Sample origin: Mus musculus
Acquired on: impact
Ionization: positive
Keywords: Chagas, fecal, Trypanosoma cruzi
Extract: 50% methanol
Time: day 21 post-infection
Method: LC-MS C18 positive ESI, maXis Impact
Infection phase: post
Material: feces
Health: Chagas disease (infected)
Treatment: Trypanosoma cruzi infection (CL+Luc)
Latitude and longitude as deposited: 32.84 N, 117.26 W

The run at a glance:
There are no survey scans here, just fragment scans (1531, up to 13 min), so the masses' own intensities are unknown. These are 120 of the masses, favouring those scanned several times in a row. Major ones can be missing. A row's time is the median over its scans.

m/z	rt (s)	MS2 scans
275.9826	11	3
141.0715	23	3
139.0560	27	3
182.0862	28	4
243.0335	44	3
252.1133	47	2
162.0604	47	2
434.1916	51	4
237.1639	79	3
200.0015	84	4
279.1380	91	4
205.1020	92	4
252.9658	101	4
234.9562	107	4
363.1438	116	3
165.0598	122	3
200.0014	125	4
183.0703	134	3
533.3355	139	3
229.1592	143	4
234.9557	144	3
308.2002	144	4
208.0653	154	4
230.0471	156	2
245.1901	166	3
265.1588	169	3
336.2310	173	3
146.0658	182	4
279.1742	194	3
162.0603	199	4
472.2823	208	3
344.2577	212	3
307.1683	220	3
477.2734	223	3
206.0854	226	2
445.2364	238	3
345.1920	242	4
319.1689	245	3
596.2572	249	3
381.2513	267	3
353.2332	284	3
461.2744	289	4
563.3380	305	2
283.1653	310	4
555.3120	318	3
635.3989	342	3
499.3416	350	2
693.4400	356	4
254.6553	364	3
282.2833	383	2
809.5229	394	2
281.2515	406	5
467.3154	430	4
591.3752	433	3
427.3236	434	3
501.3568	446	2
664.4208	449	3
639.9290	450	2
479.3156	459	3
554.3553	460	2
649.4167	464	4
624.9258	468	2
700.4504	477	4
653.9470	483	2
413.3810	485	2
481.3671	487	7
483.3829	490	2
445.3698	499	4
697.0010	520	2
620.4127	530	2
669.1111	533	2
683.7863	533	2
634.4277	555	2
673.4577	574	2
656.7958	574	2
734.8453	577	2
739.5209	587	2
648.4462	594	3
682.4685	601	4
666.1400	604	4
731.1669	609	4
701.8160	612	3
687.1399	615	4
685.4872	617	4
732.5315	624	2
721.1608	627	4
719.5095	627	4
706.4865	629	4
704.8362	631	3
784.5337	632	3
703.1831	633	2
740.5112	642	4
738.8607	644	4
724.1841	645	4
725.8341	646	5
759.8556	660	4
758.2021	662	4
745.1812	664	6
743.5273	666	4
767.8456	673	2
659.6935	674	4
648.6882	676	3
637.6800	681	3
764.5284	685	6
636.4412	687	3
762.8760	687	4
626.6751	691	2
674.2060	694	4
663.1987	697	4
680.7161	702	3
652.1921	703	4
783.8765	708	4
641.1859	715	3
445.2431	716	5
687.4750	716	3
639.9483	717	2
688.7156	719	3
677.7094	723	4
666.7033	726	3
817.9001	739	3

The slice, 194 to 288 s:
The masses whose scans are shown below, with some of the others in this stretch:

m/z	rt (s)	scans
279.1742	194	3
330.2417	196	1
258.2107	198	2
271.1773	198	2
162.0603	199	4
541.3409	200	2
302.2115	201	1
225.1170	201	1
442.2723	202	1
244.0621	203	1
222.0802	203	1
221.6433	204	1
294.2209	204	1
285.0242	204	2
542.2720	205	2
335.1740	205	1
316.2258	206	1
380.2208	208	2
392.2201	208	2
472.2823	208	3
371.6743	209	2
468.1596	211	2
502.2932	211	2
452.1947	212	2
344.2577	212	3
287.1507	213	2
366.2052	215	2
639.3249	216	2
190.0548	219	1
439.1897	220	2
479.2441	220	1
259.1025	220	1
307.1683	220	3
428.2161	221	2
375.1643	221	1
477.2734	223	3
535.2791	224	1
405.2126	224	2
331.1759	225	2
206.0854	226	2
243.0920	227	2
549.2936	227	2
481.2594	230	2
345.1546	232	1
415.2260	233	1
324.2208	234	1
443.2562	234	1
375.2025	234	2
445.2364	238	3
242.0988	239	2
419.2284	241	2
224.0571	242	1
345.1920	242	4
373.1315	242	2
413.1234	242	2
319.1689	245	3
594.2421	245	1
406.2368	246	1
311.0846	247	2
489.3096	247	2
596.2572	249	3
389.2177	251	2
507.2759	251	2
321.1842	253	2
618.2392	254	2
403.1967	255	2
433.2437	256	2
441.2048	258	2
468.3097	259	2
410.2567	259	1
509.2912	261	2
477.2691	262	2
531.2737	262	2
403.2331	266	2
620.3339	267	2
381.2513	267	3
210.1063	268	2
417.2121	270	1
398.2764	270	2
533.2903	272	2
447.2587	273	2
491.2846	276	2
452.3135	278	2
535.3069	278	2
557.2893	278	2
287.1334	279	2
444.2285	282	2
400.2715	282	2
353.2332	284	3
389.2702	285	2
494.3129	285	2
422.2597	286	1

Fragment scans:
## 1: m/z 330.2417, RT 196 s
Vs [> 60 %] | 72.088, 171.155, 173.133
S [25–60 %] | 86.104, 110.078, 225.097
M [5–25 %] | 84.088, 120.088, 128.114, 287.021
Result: Best ion formula, uncertain: C16H32N3O4+. Much of the strong signal is not assigned to this ion.

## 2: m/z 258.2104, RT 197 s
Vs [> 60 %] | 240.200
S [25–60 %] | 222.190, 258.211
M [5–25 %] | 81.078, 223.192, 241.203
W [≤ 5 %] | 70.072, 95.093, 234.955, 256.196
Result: Losses from the precursor: H2O to 240.200, 2 H2O to 222.190.

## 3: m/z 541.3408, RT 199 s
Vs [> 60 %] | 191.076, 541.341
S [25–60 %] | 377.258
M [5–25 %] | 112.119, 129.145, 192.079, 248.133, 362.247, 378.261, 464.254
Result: Ion C30H45N4O5+, likely [M+H]+ of C30H44N4O5; structure open. Estimated probability 0.74.
Fragment ions:
  464.254 C27H34N3O4+
  541.341 C30H45N4O5+ precursor

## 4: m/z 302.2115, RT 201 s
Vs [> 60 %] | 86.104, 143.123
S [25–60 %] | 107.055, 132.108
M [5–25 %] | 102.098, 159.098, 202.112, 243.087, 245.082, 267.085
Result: Best ion formula, uncertain: C14H28N3O4+. A better scan would help confirm this. Much of the strong signal is not assigned to this ion.

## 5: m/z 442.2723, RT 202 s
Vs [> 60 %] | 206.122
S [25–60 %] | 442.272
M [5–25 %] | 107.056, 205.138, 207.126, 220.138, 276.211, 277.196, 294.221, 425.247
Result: Best ion formula, uncertain: C25H36N3O4+. A better scan would help confirm this. Much of the strong signal is not assigned to this ion.

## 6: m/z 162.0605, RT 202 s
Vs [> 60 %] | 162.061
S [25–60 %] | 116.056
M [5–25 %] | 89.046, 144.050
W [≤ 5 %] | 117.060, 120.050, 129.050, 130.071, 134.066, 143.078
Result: Best ion formula, uncertain: C6H12NO2S+. A better scan would help confirm this.

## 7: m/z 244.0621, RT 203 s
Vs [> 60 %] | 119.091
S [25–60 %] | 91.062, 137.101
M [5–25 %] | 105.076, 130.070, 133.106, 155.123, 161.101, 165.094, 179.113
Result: Best ion formula, uncertain: C8H15NNaO4S+. Another ion of the same compound would help confirm this.

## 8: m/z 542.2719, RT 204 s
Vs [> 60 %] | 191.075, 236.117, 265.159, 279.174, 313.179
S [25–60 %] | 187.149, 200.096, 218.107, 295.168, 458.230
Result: Ion C25H40N3O10+, likely [M+H]+ of C25H39N3O10; structure open. Estimated probability 0.79.
Fragment ions:
  187.149 C14H19+
  458.230 C24H32N3O6+
Possible structures for C25H39N3O10 [M+H]+ (probability):
  CC(C)CC(NC(=O)C(NCC(=O)C(O)C(O)C(O)CO)C(C)O)C(=O)NC(Cc1ccccc1)C(=O)O (in silico): 0.11
  CCC(C)C(NC(=O)C(NCC(=O)C(O)C(O)C(O)CO)C(C)O)C(=O)NC(Cc1ccccc1)C(=O)O (in silico): 0.07
  none of these: 0.82

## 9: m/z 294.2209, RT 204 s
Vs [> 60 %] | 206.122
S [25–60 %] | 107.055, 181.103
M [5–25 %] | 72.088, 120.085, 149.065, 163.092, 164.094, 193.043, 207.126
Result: Best ion formula, uncertain: C16H28N3O2+. Much of the strong signal is not assigned to this ion.

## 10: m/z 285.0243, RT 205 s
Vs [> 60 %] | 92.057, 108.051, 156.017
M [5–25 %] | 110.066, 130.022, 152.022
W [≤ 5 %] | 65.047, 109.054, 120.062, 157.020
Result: Best ion formula, uncertain: C10H10ClN4O2S+. A better scan would help confirm this. Much of the strong signal is not assigned to this ion.

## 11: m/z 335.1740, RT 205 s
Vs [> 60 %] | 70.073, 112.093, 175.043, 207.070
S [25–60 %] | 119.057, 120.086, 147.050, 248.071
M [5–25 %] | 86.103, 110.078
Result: Best ion formula, uncertain: C16H23N4O4+. A better scan would help confirm this. Much of the strong signal is not assigned to this ion.

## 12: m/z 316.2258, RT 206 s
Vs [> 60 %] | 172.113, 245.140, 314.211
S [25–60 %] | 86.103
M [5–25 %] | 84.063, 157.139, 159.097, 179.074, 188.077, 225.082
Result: Best ion formula, uncertain: C15H30N3O4+. A better scan would help confirm this.

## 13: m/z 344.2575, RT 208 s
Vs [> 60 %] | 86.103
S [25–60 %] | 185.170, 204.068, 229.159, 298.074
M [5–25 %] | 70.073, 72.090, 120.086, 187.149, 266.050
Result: Best ion formula, uncertain: C17H34N3O4+. A better scan would help confirm this. Much of the strong signal is not assigned to this ion.

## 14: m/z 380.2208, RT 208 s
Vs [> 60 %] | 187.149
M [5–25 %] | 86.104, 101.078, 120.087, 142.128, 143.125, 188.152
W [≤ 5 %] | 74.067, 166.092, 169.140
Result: Ion C19H30N3O5+, likely [M+H]+ of C19H29N3O5; structure open. Estimated probability 0.92. Class: Polypeptides.
Fragment ions:
  187.149 C14H19+
Possible structures for C19H29N3O5 [M+H]+ (probability):
  Thr-Leu-Phe, CC(C)CC(NC(=O)C(N)C(C)O)C(=O)NC(Cc1ccccc1)C(=O)O: 0.12
  Thr-Ile-Phe, CCC(C)C(NC(=O)C(N)C(C)O)C(=O)NC(Cc1ccccc1)C(=O)O: 0.11
  none of these: 0.77

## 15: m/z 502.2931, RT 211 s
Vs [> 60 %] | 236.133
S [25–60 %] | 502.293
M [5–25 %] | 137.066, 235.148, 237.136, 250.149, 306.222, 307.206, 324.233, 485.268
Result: Best ion formula, uncertain: C27H40N3O6+. Estimated probability 0.60.
Fragment ions:
  235.148 C18H19+
  485.268 C27H37N2O6+
  502.293 C27H40N3O6+ precursor
Possible structures for C27H39N3O6 [M+H]+ (probability):
  COc1cc(CCC(=O)NCCCN(CCCCN)C(=O)CCc2ccc(O)c(OC)c2)ccc1O (in silico): 0.09
  COc1cc(CCC(=O)NCCCCNCCCNC(=O)CCc2ccc(O)c(OC)c2)ccc1O (in silico): 0.04
  none of these: 0.87

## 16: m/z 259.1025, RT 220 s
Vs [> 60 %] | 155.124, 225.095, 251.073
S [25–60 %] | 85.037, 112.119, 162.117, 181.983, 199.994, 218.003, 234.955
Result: Not annotated.

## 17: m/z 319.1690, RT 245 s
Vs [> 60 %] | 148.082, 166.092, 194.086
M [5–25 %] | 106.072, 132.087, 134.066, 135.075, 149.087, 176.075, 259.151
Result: Best ion formula, uncertain: C17H23N2O4+. A better scan would help confirm this. Much of the strong signal is not assigned to this ion.

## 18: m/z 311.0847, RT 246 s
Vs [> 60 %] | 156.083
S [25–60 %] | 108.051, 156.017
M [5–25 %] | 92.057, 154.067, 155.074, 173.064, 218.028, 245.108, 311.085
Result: Likely Sulfadimethoxine, COc1cc(NS(=O)(=O)c2ccc(N)cc2)nc(OC)n1 (C12H14N4O4S, [M+H]+). Estimated probability 0.80. Class: Benzene and substituted derivatives.
Fragment ions:
  154.067 C11H8N+
  156.083 C11H10N+
  173.064 C8H13O2S+
  218.028 C11H8NO2S+
  311.085 C12H15N4O4S+ precursor
Possible structures for C12H14N4O4S [M+H]+ (probability):
  Sulfadimethoxine, COc1cc(NS(=O)(=O)c2ccc(N)cc2)nc(OC)n1: 0.80
  Sulfadoxine, COc1ncnc(NS(=O)(=O)c2ccc(N)cc2)c1OC: 0.08
  sulphamoprine, COc1cc(OC)nc(NS(=O)(=O)c2ccc(N)cc2)n1: 0.07
  none of these: 0.05

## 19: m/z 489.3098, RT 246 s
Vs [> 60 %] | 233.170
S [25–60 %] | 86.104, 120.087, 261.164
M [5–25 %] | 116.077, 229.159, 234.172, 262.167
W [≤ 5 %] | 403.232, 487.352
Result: Ion C26H41N4O5+, likely [M+H]+ of C26H40N4O5; structure open. Much of the strong signal is not assigned to this ion.

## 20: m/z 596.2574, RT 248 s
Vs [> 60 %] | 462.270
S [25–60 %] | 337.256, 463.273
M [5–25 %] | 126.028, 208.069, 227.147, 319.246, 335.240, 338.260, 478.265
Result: [M+H]+ of C26H45NO10S2; a weak lead is 3-Sulfocholyltaurine, CC(CCC(=O)NCCS(=O)(=O)O)C1CCC2C3C(O)CC4CC(OS(=O)(=O)O)CCC4(C)C3CC(O)C12C or something close to it. Estimated probability 0.52.
Fragment ions:
  227.147 C13H23OS+
Possible structures for C26H45NO10S2 [M+H]+ (probability):
  3-Sulfocholyltaurine, CC(CCC(=O)NCCS(=O)(=O)O)C1CCC2C3C(O)CC4CC(OS(=O)(=O)O)CCC4(C)C3CC(O)C12C: 0.40
  CC(CCC(=O)NCCS(=O)(=O)O)C1CCC2C3C(OS(=O)(=O)O)CC4CC(O)CCC4(C)C3CC(O)C12C: 0.13
  CC(CCC(=O)NCCS(=O)(=O)O)C1CCC2C3C(OS(=O)(=O)O)C(O)C4CC(O)CCC4(C)C3CCC12C: 0.06
  none of these: 0.41

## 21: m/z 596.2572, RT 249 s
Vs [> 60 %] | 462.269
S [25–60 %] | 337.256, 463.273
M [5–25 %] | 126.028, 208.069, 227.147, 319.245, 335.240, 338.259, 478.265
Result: [M+H]+ of C26H45NO10S2; a weak lead is 3-Sulfocholyltaurine, CC(CCC(=O)NCCS(=O)(=O)O)C1CCC2C3C(O)CC4CC(OS(=O)(=O)O)CCC4(C)C3CC(O)C12C or something close to it. Estimated probability 0.52.
Fragment ions:
  227.147 C13H23OS+
Possible structures for C26H45NO10S2 [M+H]+ (probability):
  3-Sulfocholyltaurine, CC(CCC(=O)NCCS(=O)(=O)O)C1CCC2C3C(O)CC4CC(OS(=O)(=O)O)CCC4(C)C3CC(O)C12C: 0.40
  CC(CCC(=O)NCCS(=O)(=O)O)C1CCC2C3C(OS(=O)(=O)O)CC4CC(O)CCC4(C)C3CC(O)C12C: 0.13
  CC(CCC(=O)NCCS(=O)(=O)O)C1CCC2C3C(OS(=O)(=O)O)C(O)C4CC(O)CCC4(C)C3CCC12C: 0.06
  none of these: 0.41

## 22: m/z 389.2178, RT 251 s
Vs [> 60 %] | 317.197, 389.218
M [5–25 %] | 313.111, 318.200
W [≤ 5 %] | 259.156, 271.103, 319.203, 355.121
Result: Best ion formula, uncertain: C17H34NaO8+. Estimated probability 0.80.
Possible structures for C17H34O8 [M+Na]+ (probability):
  CCCCOCCOCCOCCOCCOCCOCCC(=O)O: 0.37
  none of these: 0.63

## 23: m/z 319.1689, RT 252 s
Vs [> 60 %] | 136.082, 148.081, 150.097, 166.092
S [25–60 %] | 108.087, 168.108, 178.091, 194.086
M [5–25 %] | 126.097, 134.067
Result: Best ion formula, uncertain: C17H23N2O4+. A better scan would help confirm this. Much of the strong signal is not assigned to this ion.

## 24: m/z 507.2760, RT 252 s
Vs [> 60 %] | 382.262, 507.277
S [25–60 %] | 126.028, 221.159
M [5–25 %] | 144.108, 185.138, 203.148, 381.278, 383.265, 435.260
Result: Best ion formula, uncertain: C23H43N2O8S+. Estimated probability 0.51.
Fragment ions:
  185.138 C11H21S+
  203.148 C11H23OS+
  221.159 C11H25O2S+
  507.277 C23H43N2O8S+ precursor

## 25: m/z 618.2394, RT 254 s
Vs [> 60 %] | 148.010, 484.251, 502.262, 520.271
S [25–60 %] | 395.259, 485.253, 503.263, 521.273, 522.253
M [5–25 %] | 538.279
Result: Comes out with scan 20, and together they fit one molecule, C26H45NO10S2, as [M+H]+ there and [M+Na]+ here. [M+Na]+ of C26H45NO10S2; a weak lead is 3-Sulfocholyltaurine, CC(CCC(=O)NCCS(=O)(=O)O)C1CCC2C3C(O)CC4CC(OS(=O)(=O)O)CCC4(C)C3CC(O)C12C or something close to it. Estimated probability 0.51.
Fragment ions:
  520.271 C26H43NNaO6S+
Possible structures for C26H45NO10S2 [M+Na]+ (probability):
  3-Sulfocholyltaurine, CC(CCC(=O)NCCS(=O)(=O)O)C1CCC2C3C(O)CC4CC(OS(=O)(=O)O)CCC4(C)C3CC(O)C12C: 0.13
  CC(CCC(=O)NCCS(=O)(=O)O)C1CCC2C3C(OS(=O)(=O)O)CC4CC(O)CCC4(C)C3CC(O)C12C: 0.09
  CC(CCC(=O)NCCS(=O)(=O)O)C1CCC2C3C(OS(=O)(=O)O)C(O)C4CC(O)CCC4(C)C3CCC12C: 0.07
  none of these: 0.71

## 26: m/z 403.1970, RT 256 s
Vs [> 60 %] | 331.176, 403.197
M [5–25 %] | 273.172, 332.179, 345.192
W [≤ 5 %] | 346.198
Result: Ion C17H32NaO9+, likely [M+Na]+ of C17H32O9; structure open. Estimated probability 0.83. Class: Carboxylic acids and derivatives.
Fragment ions:
  273.172 C14H25O5+
  403.197 C17H32NaO9+ precursor
Possible structures for C17H32O9 [M+Na]+ (probability):
  C=CCOCCOCCOCCOCCOCCOCCOCC(=O)O: 0.21
  C=COCCOCCOCCOCCOCCOCCOCCC(=O)O: 0.13
  C=CC(=O)OCCOCCOCCOCCOCCOCCOCCO: 0.04
  none of these: 0.62

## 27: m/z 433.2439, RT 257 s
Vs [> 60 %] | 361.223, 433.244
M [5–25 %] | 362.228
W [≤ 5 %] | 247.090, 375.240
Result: Ion C19H38NaO9+, likely [M+Na]+ of C19H38O9; structure open. Estimated probability 0.72. Class: Carboxylic acids and derivatives.
Possible structures for C19H38O9 [M+Na]+ (probability):
  CCCCOCCOCCOCCOCCOCCOCCOCCC(=O)O: 0.23
  none of these: 0.77

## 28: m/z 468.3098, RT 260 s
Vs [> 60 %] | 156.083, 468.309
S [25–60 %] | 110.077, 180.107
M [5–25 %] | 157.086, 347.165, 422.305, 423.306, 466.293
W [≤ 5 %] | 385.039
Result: Ion C24H42N3O6+, likely [M+H]+ of C24H41N3O6; structure open. A better scan would help confirm this. Estimated probability 0.74.
Fragment ions:
  156.083 C11H10N+
  422.305 C23H40N3O4+
  468.309 C24H42N3O6+ precursor

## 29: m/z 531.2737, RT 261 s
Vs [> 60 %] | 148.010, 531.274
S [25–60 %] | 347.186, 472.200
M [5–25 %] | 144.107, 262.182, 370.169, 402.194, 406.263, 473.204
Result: Ion C23H44N2NaO8S+, likely [M+Na]+ of C23H44N2O8S; structure open. Estimated probability 0.89.
Fragment ions:
  262.182 C16H24NO2+
  370.169 C16H29NNaO5S+
  406.263 C20H40NO5S+
  472.200 C20H35NNaO8S+
  531.274 C23H44N2NaO8S+ precursor
Possible structures for C23H44N2O8S [M+Na]+ (probability):
  C[N+](C)(C)CC(CC(=O)[O-])OC(=O)CCCCCCCCCCCCC(=O)NCCS(=O)(=O)O (in silico): 0.20
  none of these: 0.80

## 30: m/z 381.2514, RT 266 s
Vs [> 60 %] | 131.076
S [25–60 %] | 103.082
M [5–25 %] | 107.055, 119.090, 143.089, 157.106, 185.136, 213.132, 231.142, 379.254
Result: Best ion formula, uncertain: C18H37O8+. Another ion of the same compound would help confirm this. Much of the strong signal is not assigned to this ion.

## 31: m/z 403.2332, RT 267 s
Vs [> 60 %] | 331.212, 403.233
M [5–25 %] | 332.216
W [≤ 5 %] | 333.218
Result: Ion C18H36NaO8+, likely [M+Na]+ of C18H36O8; structure open. Estimated probability 0.85.

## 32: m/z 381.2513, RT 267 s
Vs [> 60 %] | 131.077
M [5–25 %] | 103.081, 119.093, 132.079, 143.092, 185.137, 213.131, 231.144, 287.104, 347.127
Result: Comes out with scan 31, and the two masses fit one molecule, C18H36O8, as [M+Na]+ there and [M+H]+ here. That would make the ion C18H37O8+.

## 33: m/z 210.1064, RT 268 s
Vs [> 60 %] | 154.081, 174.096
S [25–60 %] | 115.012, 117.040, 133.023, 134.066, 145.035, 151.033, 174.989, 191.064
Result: Losses from the precursor: C3H9N to 151.033.

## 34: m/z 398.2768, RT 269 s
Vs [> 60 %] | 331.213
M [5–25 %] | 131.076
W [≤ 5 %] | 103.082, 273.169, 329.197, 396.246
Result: Comes out with scan 31, and together they fit one molecule, C18H36O8, as [M+Na]+ there and [M+NH4]+ here. The ion is then C18H40NO8+.
Fragment ions:
  331.213 C17H31O6+

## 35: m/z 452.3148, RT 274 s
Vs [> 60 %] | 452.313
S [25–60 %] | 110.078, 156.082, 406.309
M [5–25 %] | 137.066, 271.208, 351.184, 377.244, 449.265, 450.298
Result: The ion is C24H42N3O5+. A better scan would help confirm this.

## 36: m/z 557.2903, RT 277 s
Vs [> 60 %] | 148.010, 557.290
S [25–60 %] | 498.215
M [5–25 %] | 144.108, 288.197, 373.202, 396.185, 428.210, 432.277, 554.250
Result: Best ion formula, uncertain: C25H46N2NaO8S+. Another ion of the same compound would help confirm this. Estimated probability 0.53.
Fragment ions:
  396.185 C18H31NNaO5S+
  498.215 C22H37NNaO8S+
  557.290 C25H46N2NaO8S+ precursor

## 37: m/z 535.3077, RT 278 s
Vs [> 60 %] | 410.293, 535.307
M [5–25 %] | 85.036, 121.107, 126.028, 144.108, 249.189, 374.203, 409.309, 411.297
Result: Best ion formula, uncertain: C25H47N2O8S+. Estimated probability 0.64.
Fragment ions:
  249.189 C13H29O2S+
  374.203 C18H32NO5S+
  535.307 C25H47N2O8S+ precursor
Possible structures for C25H46N2O8S [M+H]+ (probability):
  C[N+](C)(C)CC(CC(=O)[O-])OC(=O)CCCCCCCC=CCCCCCC(=O)NCCS(=O)(=O)O (in silico): 0.22
  none of these: 0.78

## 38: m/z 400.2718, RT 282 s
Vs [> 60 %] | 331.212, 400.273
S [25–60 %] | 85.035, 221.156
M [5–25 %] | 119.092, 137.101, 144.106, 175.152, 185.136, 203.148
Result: The ion is C21H38NO6+.

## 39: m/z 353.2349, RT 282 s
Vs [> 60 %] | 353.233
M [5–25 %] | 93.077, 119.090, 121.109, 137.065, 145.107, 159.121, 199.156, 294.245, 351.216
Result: Best ion formula, uncertain: C20H33O5+.

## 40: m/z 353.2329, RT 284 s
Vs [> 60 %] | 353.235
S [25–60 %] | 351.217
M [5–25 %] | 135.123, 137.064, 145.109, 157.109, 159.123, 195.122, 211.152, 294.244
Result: The ion is C20H33O5+. A better scan would help confirm this.

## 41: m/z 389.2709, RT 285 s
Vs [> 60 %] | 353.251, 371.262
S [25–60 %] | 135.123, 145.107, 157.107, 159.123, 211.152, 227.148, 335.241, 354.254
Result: Ion C24H37O4+, likely [M+H]+ of C24H36O4; structure open. Much of the strong signal is not assigned to this ion.

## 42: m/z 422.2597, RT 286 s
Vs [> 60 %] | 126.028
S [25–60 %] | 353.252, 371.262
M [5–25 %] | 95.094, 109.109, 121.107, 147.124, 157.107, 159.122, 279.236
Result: By mass alone: 147.124 C5H15N4O+.

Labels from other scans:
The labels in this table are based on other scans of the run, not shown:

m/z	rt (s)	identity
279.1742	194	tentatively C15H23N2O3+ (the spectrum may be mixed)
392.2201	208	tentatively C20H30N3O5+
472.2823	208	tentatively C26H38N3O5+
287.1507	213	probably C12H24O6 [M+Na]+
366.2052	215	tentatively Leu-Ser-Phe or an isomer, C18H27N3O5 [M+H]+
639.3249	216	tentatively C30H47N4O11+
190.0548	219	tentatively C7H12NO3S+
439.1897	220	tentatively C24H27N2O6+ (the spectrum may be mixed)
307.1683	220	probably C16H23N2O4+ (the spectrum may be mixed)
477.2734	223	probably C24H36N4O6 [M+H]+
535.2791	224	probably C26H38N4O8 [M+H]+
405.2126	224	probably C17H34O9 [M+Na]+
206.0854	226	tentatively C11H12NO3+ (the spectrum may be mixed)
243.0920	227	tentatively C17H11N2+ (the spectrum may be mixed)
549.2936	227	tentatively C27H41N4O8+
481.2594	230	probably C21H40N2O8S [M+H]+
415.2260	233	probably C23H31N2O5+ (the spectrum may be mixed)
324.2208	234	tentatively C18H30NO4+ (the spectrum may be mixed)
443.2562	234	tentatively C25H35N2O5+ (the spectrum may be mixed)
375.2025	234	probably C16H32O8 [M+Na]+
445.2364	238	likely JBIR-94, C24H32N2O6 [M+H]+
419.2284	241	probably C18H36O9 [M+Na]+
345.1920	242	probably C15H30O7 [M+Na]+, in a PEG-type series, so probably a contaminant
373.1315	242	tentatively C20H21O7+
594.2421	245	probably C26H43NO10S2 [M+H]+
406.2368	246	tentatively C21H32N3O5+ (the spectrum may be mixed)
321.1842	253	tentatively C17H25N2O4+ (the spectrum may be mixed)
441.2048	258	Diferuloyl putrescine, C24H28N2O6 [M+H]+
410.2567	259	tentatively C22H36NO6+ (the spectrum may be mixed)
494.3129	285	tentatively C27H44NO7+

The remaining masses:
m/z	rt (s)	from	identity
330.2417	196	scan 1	tentatively C16H32N3O4+ (the spectrum may be mixed)
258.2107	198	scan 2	unknown
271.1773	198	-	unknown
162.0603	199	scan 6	tentatively C6H12NO2S+
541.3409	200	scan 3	probably C30H44N4O5 [M+H]+
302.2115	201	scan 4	tentatively C14H28N3O4+ (the spectrum may be mixed)
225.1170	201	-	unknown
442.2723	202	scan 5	tentatively C25H36N3O4+ (the spectrum may be mixed)
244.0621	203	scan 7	tentatively C8H15NNaO4S+
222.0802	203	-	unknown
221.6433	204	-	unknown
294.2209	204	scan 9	tentatively C16H28N3O2+ (the spectrum may be mixed)
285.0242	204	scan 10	tentatively C10H10ClN4O2S+ (the spectrum may be mixed)
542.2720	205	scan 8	probably C25H39N3O10 [M+H]+
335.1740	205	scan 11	tentatively C16H23N4O4+ (the spectrum may be mixed)
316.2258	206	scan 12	tentatively C15H30N3O4+
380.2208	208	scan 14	probably C19H29N3O5 [M+H]+
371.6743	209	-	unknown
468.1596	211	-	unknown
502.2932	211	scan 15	tentatively C27H40N3O6+
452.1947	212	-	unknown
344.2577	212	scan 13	tentatively C17H34N3O4+ (the spectrum may be mixed)
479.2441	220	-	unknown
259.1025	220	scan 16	unknown
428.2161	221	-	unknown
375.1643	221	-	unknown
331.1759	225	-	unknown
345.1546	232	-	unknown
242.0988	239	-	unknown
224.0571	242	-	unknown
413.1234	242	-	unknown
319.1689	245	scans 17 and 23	tentatively C17H23N2O4+ (the spectrum may be mixed)
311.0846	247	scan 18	likely Sulfadimethoxine, C12H14N4O4S [M+H]+, often an added standard
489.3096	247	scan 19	probably C26H40N4O5 [M+H]+ (the spectrum may be mixed)
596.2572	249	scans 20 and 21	tentatively 3-Sulfocholyltaurine or an isomer, C26H45NO10S2 [M+H]+
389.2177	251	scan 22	tentatively C17H34NaO8+, in a PEG-type series, so probably a contaminant
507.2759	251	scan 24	tentatively C23H43N2O8S+
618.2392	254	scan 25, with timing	probably [M+Na]+ of the molecule that gives 596.2572 (tentatively 3-Sulfocholyltaurine or an isomer)
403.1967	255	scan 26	probably C17H32O9 [M+Na]+
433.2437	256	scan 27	probably C19H38O9 [M+Na]+, in a PEG-type series, so probably a contaminant
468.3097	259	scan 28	probably C24H41N3O6 [M+H]+
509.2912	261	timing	probably [M+H]+ of the molecule that gives 531.2737 (C23H44N2O8S)
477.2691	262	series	probably an ethoxylated polymer, in a series 44.026 Da apart in neutral mass
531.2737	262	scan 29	probably C23H44N2O8S [M+Na]+
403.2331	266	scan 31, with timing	probably [M+Na]+ of the molecule that gives 398.2764 (C18H36O8)
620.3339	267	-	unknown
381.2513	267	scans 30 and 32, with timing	probably [M+H]+ of the molecule that gives 398.2764 (C18H36O8)
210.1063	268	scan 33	unknown
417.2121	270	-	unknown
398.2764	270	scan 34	probably C18H36O8 [M+NH4]+
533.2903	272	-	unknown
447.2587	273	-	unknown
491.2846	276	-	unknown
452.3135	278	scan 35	probably C24H42N3O5+
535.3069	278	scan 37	tentatively C25H47N2O8S+
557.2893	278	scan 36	tentatively C25H46N2NaO8S+
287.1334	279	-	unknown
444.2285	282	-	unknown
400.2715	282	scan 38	probably C21H38NO6+
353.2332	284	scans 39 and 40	tentatively C20H33O5+
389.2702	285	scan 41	probably C24H36O4 [M+H]+ (the spectrum may be mixed)
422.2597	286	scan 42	unknown

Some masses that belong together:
- At 249 s, 2 masses probably come from one molecule, tentatively 3-Sulfocholyltaurine or an isomer (C26H45NO10S2): 596.2572 [M+H]+ and 618.2392 [M+Na]+.
- At 262 s, 2 masses probably come from one molecule, C23H44N2O8S: 531.2737 [M+Na]+ and 509.2912 [M+H]+.
- At 270 s, 3 masses probably come from one molecule, C18H36O8: 398.2764 [M+NH4]+, 381.2513 [M+H]+ and 403.2331 [M+Na]+.